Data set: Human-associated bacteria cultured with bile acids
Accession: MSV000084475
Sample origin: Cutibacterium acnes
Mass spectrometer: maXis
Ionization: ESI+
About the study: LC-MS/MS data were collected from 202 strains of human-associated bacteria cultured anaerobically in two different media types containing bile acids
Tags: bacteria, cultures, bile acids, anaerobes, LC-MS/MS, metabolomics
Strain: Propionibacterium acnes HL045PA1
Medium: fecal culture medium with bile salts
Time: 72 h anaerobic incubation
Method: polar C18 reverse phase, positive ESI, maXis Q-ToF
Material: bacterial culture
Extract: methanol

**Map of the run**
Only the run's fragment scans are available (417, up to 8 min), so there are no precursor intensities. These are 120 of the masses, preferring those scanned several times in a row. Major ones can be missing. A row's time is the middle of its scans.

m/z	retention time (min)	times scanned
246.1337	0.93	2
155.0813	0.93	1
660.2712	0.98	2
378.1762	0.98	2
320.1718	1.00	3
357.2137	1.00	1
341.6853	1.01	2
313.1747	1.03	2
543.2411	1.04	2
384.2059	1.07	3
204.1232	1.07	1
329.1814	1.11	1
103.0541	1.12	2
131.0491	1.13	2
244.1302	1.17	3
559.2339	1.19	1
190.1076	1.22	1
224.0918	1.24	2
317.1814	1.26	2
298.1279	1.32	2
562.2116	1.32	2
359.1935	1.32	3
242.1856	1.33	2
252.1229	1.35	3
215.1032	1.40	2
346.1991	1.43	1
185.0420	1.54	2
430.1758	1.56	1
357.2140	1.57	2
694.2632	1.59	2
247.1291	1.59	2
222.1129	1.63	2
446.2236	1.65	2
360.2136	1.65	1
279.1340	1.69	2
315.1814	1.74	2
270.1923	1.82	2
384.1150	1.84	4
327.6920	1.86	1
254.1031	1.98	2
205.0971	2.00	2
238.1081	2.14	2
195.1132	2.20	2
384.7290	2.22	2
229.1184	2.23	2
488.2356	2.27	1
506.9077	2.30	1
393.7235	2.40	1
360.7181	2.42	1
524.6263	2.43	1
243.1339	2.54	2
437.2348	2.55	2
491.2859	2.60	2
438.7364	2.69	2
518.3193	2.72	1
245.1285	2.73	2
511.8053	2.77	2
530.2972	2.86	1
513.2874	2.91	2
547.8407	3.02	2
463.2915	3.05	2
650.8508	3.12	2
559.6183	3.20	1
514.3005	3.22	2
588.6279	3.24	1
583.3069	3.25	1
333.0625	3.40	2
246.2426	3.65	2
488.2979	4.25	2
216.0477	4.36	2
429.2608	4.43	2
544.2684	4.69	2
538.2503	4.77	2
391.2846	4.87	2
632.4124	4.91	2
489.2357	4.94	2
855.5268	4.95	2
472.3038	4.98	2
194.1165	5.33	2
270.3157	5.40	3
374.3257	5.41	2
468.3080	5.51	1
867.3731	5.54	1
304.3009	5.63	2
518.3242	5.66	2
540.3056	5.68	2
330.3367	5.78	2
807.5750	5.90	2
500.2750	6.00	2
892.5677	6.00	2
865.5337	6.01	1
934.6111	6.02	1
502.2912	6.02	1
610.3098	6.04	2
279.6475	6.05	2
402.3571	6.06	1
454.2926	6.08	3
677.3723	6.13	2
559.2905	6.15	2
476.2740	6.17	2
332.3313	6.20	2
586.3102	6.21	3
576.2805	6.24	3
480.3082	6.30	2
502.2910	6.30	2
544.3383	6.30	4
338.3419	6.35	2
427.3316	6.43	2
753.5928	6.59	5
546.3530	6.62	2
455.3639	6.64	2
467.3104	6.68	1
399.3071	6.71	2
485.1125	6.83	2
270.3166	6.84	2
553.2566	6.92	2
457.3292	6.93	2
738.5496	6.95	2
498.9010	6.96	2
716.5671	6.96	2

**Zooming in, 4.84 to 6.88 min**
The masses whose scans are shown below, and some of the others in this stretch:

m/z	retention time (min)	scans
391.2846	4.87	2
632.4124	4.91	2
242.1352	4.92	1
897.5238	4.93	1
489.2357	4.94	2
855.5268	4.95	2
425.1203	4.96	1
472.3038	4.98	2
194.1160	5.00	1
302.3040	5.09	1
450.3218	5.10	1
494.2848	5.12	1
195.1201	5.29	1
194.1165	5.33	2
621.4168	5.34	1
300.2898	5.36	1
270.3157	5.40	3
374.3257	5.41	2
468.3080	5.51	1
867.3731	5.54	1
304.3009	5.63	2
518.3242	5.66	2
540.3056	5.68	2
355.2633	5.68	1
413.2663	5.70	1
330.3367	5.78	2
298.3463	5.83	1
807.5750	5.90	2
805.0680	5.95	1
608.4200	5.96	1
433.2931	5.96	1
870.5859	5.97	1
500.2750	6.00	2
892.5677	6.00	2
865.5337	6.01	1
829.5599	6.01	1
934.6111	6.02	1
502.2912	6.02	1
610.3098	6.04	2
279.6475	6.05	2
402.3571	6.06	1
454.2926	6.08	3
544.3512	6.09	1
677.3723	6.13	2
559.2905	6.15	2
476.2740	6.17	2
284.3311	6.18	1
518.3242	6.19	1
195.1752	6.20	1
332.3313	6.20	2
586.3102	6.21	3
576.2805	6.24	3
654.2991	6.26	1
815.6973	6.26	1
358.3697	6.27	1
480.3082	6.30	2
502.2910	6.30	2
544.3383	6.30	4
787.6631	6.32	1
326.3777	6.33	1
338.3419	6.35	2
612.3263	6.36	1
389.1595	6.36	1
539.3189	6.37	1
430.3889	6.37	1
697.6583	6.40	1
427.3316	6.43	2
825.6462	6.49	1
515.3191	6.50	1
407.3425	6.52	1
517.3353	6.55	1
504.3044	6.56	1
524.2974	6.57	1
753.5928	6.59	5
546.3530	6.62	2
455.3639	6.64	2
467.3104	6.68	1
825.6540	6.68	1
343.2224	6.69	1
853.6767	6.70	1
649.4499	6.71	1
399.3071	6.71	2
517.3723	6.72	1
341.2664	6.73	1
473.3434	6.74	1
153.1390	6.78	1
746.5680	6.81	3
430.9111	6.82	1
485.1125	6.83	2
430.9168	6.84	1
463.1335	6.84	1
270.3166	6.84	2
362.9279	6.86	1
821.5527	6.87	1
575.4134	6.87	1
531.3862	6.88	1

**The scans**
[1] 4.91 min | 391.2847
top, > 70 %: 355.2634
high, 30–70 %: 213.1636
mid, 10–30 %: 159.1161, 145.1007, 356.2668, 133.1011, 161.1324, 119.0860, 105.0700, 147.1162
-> Losses: H4O2 (two waters) to 355.2634. Putatively cholic acid (C24H40O5, [M+H-H2O]+): CC(CCC(=O)O)C1CCC2C3C(O)CC4CC(O)CCC4(C)C3CC(O)C12C Alternative with the same formula: CC(CCC(=O)O)C1CCC2(O)C3C(O)CC4CC(O)CCC4(C)C3CCC12C. Belongs to Lipids and lipid-like molecules / Steroids and steroid derivatives.

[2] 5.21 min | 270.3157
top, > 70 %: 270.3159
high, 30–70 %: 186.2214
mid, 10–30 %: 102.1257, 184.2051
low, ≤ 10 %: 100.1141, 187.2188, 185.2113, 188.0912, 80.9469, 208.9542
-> Fragment formulas: 186.2214 C12H28N+, 184.2051 C12H26N+. The ion is C18H40N+. (p = 0.97) Likely class: Organonitrogen compounds.

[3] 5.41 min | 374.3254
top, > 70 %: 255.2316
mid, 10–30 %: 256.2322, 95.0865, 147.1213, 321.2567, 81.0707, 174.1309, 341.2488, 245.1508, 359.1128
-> Fragment formulas: 255.2316 C16H31O2+, 81.0707 C6H9+. Tentative composition C21H44NO4+. Much of the strong signal is not assigned to this ion.

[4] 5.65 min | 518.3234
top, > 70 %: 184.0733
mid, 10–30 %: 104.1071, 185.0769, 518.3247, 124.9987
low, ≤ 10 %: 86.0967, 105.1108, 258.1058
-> Fragment formulas: 184.0733 C5H15NO4P+, 104.1071 C5H14NO+. Fragments are those of a lysophosphatidylcholine. Mass fits LPC 18:3, C26H48NO7P, as [M+H]+.

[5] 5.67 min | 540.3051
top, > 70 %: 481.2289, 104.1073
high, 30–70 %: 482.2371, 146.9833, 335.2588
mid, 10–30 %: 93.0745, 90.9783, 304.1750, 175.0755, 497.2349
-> Comes out with scan 4, and together they fit one molecule, C26H48NO7P, as [M+H]+ there and [M+Na]+ here. So this ion is probably C26H48NNaO7P+.

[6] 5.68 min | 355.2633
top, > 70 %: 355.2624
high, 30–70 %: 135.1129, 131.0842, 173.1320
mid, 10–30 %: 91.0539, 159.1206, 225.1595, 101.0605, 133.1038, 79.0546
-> Fragment formulas: 173.1320 C13H17+, 101.0605 C5H9O2+, 91.0539 C7H7+, 79.0546 C6H7+. The ion is C24H35O2+.

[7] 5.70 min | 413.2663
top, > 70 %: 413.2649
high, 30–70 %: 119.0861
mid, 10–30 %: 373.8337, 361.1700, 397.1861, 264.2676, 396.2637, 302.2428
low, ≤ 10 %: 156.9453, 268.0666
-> Tentative composition C24H38NaO4+. A better scan would help confirm this.

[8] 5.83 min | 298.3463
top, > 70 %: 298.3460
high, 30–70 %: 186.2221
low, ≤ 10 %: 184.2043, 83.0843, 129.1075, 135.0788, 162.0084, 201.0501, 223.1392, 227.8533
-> Tentative composition C20H44N+. (p = 0.84)

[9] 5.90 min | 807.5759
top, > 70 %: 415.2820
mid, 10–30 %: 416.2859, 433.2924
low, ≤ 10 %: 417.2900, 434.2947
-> The ion is C48H80NaO8+. (p = 0.97) Likely class: Steroids and steroid derivatives.

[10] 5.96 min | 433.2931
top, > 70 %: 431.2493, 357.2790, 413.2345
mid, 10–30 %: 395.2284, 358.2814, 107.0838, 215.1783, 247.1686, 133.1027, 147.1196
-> The ion is C24H42NaO5+. Another ion of the same compound would help confirm this. Much of the strong signal is not assigned to this ion.

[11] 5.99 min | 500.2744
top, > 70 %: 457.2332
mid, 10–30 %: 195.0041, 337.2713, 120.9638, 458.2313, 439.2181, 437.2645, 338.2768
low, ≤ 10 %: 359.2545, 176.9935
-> Probably LPE 18:2, C23H44NO7P, as [M+Na]+. A better scan would help confirm this. (p = 0.71)

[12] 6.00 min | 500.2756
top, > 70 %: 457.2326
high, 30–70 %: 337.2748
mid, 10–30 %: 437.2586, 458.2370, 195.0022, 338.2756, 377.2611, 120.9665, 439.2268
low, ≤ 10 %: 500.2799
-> Fragments: 457.2326 C21H39NaO7P+, 337.2748 C21H37O3+, 195.0022 C3H9NaO6P+. Ion C23H44NNaO7P+, likely [M+Na]+ of C23H44NO7P; structure open. (p = 0.92) Likely class: Glycerophospholipids.

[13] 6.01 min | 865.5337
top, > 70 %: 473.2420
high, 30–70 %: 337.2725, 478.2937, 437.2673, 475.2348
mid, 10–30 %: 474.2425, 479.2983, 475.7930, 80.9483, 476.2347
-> A weak lead: PS 40:8;O, C46H74NO11P, [M+NH4]+. (p = 0.58)

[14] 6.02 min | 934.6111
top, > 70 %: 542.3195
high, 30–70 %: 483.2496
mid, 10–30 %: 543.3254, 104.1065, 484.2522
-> Tentative composition C50H90NNaO11P+. Another ion of the same compound would help confirm this. (p = 0.63)

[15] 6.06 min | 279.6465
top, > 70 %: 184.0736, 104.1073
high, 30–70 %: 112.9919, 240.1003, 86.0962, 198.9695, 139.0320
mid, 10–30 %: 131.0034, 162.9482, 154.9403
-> No formula scored well. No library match.

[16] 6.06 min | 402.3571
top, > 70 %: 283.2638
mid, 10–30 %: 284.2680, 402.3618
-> Tentative composition C23H48NO4+. A better scan would help confirm this. (p = 0.75).
Ranked candidates for C23H48NO4 [M]+: 2-hexadecanoyloxyethyl-bis(2-hydroxyethyl)-methylazanium, CCCCCCCCCCCCCCCC(=O)OCC[N+](C)(CCO)CCO: 21% | something else: 79%

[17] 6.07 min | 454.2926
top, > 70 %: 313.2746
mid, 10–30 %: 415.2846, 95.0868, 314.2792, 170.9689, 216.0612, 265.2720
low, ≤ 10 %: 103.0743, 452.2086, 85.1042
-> Assigned ions: 313.2746 C19H37O3+, 170.9689 C2H4O7P+. Level 3: LPE 16:0 | C21H44NO7P | [M+H]+.

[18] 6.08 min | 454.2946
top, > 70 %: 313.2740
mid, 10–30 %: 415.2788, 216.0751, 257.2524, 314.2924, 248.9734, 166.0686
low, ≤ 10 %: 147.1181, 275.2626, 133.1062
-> Level 3: LPE 16:0 | C21H44NO7P | [M+H]+.

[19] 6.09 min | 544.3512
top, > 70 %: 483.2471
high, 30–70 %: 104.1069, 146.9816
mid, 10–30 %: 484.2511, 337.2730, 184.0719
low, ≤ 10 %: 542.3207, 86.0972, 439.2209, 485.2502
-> By mass alone: 104.1069 C5H14NO+, 86.0972 C5H12N+. No formula scored well. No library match.

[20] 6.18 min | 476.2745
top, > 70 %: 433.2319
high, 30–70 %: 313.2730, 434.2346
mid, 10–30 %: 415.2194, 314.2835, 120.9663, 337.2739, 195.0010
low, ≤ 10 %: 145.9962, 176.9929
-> Probably LPE 16:0, C21H44NO7P, as [M+Na]+. A better scan would help confirm this. (p = 0.71)

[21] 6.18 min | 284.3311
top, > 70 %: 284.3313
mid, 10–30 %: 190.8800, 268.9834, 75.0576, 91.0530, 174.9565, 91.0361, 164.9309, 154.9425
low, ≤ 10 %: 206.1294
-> Tentative composition C19H42N+. A better scan would help confirm this.

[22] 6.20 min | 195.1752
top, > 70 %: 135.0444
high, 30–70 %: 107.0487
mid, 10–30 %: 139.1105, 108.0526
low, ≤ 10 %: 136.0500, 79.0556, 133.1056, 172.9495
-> Ion C13H23O+, likely [M+H]+ of C13H22O; structure open. Much of the strong signal is not assigned to this ion.

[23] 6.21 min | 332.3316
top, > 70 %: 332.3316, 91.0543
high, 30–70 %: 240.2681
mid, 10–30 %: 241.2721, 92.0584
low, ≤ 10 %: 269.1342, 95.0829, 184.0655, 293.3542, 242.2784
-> Tentatively Benzyl-dimethyl-tetradecylammonium, CCCCCCCCCCCCCC[N+](C)(C)Cc1ccccc1 or a related isomer (C23H42N, [M]+). (p = 0.59) Likely class: Benzene and substituted derivatives. A better scan would help confirm this.

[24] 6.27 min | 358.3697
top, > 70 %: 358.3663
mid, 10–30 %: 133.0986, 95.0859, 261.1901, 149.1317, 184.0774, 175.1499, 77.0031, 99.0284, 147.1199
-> Tentative composition C22H48NO2+. A better scan would help confirm this.

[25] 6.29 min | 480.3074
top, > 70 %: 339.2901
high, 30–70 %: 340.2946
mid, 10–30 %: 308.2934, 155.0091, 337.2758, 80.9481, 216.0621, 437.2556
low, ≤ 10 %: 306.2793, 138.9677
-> Fragment formulas: 339.2901 C21H39O3+, 308.2934 C20H38NO+. Fragments are those of a lysophosphatidylethanolamine. Mass fits LPE 18:1, C23H46NO7P, as [M+H]+.

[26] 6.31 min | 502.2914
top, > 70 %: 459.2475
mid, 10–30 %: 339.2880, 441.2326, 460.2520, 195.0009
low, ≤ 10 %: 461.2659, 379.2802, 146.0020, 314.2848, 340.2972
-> Comes out with scan 25, and the two masses fit one molecule, C23H46NO7P, as [M+H]+ there and [M+Na]+ here. The ion is then C23H46NNaO7P+.

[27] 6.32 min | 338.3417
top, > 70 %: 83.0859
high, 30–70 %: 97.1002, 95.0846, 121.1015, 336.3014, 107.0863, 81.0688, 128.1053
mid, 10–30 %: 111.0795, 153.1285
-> Fragment formulas: 97.1002 C7H13+, 83.0859 C6H11+. The ion is C22H44NO+. (p = 1.00) Likely class: Fatty Acyls.

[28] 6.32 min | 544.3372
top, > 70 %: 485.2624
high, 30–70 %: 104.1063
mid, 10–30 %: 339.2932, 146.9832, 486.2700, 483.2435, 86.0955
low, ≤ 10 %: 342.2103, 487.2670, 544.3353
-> Mass differences fit C3H9N to 485.2624. Assigned ions: 485.2624 C23H43NaO7P+, 104.1063 C5H14NO+. Ion C26H52NNaO7P+, likely [M+Na]+ of C26H52NO7P; structure open. (p = 0.82) Likely class: Glycerophospholipids.

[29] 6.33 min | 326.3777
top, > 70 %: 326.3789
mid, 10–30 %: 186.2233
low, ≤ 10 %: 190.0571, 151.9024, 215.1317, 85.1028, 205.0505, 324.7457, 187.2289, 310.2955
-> Tentative composition C22H48N+.

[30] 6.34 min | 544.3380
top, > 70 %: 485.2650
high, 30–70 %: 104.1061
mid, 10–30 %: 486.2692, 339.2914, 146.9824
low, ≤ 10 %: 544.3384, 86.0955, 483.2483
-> Fragment formulas: 485.2650 C23H43NaO7P+, 146.9824 C2H5NaO4P+, 104.1061 C5H14NO+, 86.0955 C5H12N+. [M+Na]+ of C26H52NO7P. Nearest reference: LPC 18:1; the fit is partial. Class: lysophosphatidylcholine.

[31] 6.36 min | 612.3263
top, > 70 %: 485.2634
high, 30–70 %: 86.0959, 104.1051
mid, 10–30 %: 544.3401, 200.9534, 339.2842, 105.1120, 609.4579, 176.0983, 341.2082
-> By mass alone: 86.0959 C5H12N+. No formula scored well. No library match.

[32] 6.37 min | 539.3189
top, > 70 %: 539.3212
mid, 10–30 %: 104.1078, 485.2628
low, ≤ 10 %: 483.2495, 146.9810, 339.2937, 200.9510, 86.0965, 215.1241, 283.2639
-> By mass alone: 104.1078 C5H14NO+, 86.0965 C5H12N+. No formula scored well. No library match.

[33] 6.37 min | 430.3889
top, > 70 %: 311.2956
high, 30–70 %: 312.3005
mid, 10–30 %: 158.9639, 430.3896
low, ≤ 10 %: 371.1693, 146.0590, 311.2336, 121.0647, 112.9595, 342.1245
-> Tentative composition C25H52NO4+. (p = 0.65)

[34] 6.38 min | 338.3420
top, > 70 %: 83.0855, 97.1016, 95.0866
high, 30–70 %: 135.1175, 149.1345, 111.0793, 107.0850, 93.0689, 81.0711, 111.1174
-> Peaks explained: 135.1175 C10H15+, 111.1174 C8H15+, 107.0850 C8H11+, 97.1016 C7H13+, 93.0689 C7H9+, 83.0855 C6H11+. Ion C22H44NO+, likely [M+H]+ of C22H43NO; structure open. (p = 0.96) Likely class: Fatty Acyls.

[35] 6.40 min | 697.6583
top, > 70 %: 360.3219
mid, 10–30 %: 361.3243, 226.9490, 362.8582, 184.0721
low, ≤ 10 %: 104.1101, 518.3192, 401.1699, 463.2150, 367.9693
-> Elutes with scan 34, and together they fit one molecule, C22H43NO, as [M+H]+ there and [2M+Na]+ here. The ion is then C44H86N2NaO2+.

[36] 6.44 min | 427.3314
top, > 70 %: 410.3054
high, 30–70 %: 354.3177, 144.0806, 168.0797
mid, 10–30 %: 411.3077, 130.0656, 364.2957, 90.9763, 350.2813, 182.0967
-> Mass differences fit NH3 to 410.3054. Tentative composition C27H43N2O2+. A better scan would help confirm this.

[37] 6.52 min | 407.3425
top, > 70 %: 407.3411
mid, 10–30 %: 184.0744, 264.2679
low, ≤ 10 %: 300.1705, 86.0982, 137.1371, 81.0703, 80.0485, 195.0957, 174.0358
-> By mass alone: 81.0703 C6H9+. No formula scored well. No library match.

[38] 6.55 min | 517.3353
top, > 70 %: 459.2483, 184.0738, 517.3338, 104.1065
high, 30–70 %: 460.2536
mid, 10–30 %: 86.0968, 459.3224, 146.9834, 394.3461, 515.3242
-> By mass alone: 104.1065 C5H14NO+, 86.0968 C5H12N+. No formula scored well. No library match.

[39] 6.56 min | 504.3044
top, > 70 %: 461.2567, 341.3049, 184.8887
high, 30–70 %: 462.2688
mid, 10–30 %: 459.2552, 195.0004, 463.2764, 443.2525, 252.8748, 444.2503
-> Peaks explained: 443.2525 C21H41NaO6P+, 341.3049 C21H41O3+. Tentative composition C23H48NNaO7P+.

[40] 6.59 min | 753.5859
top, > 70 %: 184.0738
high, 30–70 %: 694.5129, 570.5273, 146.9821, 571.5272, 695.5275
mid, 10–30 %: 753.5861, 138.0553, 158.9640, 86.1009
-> Mass differences fit C3H9N to 694.5129. Peaks explained: 694.5129 C38H74NNaO6P+, 146.9821 C2H5NaO4P+. Tentative composition C41H83N2NaO6P+. (p = 0.58)

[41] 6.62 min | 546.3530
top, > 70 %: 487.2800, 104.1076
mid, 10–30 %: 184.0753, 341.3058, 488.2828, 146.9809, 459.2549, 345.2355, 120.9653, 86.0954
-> Mass differences fit C3H9N to 487.2800. Peaks explained: 487.2800 C23H45NaO7P+, 341.3058 C21H41O3+, 184.0753 C12H10NO+, 146.9809 C2H5NaO4P+, 104.1076 C5H14NO+. Probably LPC 18:0, C26H54NO7P, as [M+Na]+. (p = 0.76)

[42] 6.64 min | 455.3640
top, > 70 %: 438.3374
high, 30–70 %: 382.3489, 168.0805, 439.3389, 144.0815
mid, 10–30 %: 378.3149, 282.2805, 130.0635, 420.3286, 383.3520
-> Fragment formulas: 438.3374 C29H44NO2+, 382.3489 C27H44N+, 378.3149 C27H40N+, 282.2805 C18H36NO+, 168.0805 C12H10N+, 144.0815 C10H10N+. Ion C29H47N2O2+, likely [M+H]+ of C29H46N2O2; structure open. (p = 0.93).
Ranked candidates for C29H46N2O2 [M+H]+: CCCCCCCCCCCCCCCCCC1NC(C(=O)O)Cc2c1[nH]c1ccccc21 (in silico): 20% | something else: 80%

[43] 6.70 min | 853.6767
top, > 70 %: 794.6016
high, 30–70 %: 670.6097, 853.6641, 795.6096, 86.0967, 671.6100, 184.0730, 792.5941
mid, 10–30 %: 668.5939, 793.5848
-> Mass differences fit C3H9N to 794.6016. Assigned product ions: 794.6016 C44H86NNaO7P+, 86.0967 C5H12N+. Ion C47H95N2NaO7P+, likely [M+Na]+ of C47H95N2O7P; structure open. (p = 0.86) Likely class: Sphingolipids.

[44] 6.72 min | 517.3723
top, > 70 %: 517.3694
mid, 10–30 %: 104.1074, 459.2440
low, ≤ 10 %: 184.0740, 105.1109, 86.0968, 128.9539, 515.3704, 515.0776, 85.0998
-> By mass alone: 104.1074 C5H14NO+, 86.0968 C5H12N+. No formula scored well. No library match.

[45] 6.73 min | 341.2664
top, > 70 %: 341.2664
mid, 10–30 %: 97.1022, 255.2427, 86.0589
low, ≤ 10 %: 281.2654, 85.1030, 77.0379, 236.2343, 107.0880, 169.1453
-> Tentative composition C20H37O4+. A better scan would help confirm this.

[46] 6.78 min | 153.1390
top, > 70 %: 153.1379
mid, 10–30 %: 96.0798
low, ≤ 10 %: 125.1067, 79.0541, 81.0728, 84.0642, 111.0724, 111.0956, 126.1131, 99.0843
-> Mass differences fit C2H4 to 125.1067. The ion is C9H17N2+. (p = 0.97) Likely class: Azepanes. A better scan would help confirm this.

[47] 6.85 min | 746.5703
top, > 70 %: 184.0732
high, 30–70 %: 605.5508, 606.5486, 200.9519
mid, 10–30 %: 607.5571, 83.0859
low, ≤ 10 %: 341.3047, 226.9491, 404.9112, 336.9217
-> Assigned product ions: 605.5508 C39H73O4+, 341.3047 C21H41O3+, 184.0732 C5H15NO4P+, 83.0859 C6H11+. The ion is C41H81NO8P+. (p = 1.00) Likely class: Glycerophospholipids.

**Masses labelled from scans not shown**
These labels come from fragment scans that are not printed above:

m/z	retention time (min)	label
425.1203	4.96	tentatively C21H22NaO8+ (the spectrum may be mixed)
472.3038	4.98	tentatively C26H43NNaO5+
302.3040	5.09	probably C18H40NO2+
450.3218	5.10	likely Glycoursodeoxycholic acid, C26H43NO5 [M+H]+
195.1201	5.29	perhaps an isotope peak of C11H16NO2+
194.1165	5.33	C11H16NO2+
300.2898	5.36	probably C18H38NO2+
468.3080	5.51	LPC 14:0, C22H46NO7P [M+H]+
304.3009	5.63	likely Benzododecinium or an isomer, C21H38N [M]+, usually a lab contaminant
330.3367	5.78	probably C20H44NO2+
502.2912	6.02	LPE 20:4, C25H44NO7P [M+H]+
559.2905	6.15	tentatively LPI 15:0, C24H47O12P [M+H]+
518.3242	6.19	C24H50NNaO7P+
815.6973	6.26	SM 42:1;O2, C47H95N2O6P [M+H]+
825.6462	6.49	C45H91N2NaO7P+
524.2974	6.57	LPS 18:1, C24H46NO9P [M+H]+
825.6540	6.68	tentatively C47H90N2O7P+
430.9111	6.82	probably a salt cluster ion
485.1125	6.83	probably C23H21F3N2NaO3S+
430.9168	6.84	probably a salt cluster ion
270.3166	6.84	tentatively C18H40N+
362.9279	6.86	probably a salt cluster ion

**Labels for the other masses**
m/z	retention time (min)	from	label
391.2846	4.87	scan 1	putatively cholic acid or an isomer, C24H40O5 [M+H-H2O]+
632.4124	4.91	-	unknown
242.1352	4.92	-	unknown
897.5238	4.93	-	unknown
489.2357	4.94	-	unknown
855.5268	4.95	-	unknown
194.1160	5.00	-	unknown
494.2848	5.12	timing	probably [M+2Na-H]+ of the molecule that gives 450.3218 (likely Glycoursodeoxycholic acid)
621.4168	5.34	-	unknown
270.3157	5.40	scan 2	C18H40N+
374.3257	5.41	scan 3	tentatively C21H44NO4+ (the spectrum may be mixed)
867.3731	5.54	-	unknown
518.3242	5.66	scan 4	LPC 18:3, C26H48NO7P [M+H]+
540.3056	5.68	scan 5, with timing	probably [M+Na]+ of the molecule that gives 518.3242 (LPC 18:3)
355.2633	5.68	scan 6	probably C24H35O2+
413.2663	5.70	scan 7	tentatively C24H38NaO4+
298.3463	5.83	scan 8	tentatively C20H44N+
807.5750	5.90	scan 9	C48H80NaO8+
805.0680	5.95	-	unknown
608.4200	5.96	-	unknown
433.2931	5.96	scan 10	probably C24H42NaO5+ (the spectrum may be mixed)
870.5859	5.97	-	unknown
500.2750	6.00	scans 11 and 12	likely LPE 18:2, C23H44NO7P [M+Na]+
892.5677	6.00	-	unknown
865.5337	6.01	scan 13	tentatively PS 40:8;O, C46H74NO11P [M+NH4]+
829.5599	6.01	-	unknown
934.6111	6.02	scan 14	tentatively C50H90NNaO11P+
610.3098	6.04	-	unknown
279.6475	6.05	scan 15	unknown
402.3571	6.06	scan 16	tentatively C23H48NO4+
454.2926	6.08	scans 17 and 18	LPE 16:0, C21H44NO7P [M+H]+
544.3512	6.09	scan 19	unknown
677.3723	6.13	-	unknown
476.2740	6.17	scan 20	likely LPE 16:0, C21H44NO7P [M+Na]+
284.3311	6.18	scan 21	tentatively C19H42N+
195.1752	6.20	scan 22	probably C13H22O [M+H]+ (the spectrum may be mixed)
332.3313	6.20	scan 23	tentatively Benzyl-dimethyl-tetradecylammonium or an isomer, C23H42N [M]+, usually a lab contaminant
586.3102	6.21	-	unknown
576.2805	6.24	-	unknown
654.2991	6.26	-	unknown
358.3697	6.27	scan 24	tentatively C22H48NO2+
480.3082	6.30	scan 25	LPE 18:1, C23H46NO7P [M+H]+
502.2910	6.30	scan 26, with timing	probably [M+Na]+ of the molecule that gives 480.3082 (LPE 18:1)
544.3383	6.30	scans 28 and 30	tentatively LPC 18:1 or an isomer, C26H52NO7P [M+Na]+
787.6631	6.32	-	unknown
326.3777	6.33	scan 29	tentatively C22H48N+
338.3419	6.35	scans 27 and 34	probably C22H43NO [M+H]+
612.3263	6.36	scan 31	unknown
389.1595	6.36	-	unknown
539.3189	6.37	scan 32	unknown
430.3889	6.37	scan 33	tentatively C25H52NO4+
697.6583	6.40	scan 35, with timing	probably [2M+Na]+ of the molecule that gives 338.3419 (C22H43NO)
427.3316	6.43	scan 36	tentatively C27H43N2O2+
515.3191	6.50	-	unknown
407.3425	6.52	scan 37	unknown
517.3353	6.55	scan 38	unknown
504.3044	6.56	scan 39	tentatively C23H48NNaO7P+
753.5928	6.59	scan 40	tentatively C41H83N2NaO6P+
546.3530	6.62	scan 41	likely LPC 18:0, C26H54NO7P [M+Na]+
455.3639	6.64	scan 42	probably C29H46N2O2 [M+H]+
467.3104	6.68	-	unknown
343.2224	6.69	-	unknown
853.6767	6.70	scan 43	probably C47H95N2O7P [M+Na]+
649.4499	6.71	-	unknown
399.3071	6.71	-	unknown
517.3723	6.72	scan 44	unknown
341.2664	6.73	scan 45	tentatively C20H37O4+
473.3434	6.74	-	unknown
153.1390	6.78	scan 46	probably C9H17N2+
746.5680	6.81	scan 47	C41H81NO8P+
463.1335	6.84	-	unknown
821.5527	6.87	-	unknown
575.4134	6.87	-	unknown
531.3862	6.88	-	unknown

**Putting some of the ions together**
- At 5.10 min, 2 masses probably come from one molecule, likely Glycoursodeoxycholic acid (C26H43NO5): 450.3218 [M+H]+ and 494.2848 [M+2Na-H]+.
- At 5.66 min, 2 masses probably come from one molecule, LPC 18:3 (C26H48NO7P): 518.3242 [M+H]+ and 540.3056 [M+Na]+.
- At 6.30 min, 2 masses probably come from one molecule, LPE 18:1 (C23H46NO7P): 480.3082 [M+H]+ and 502.2910 [M+Na]+.
- At 6.35 min, 2 masses probably come from one molecule, C22H43NO: 338.3419 [M+H]+ and 697.6583 [2M+Na]+.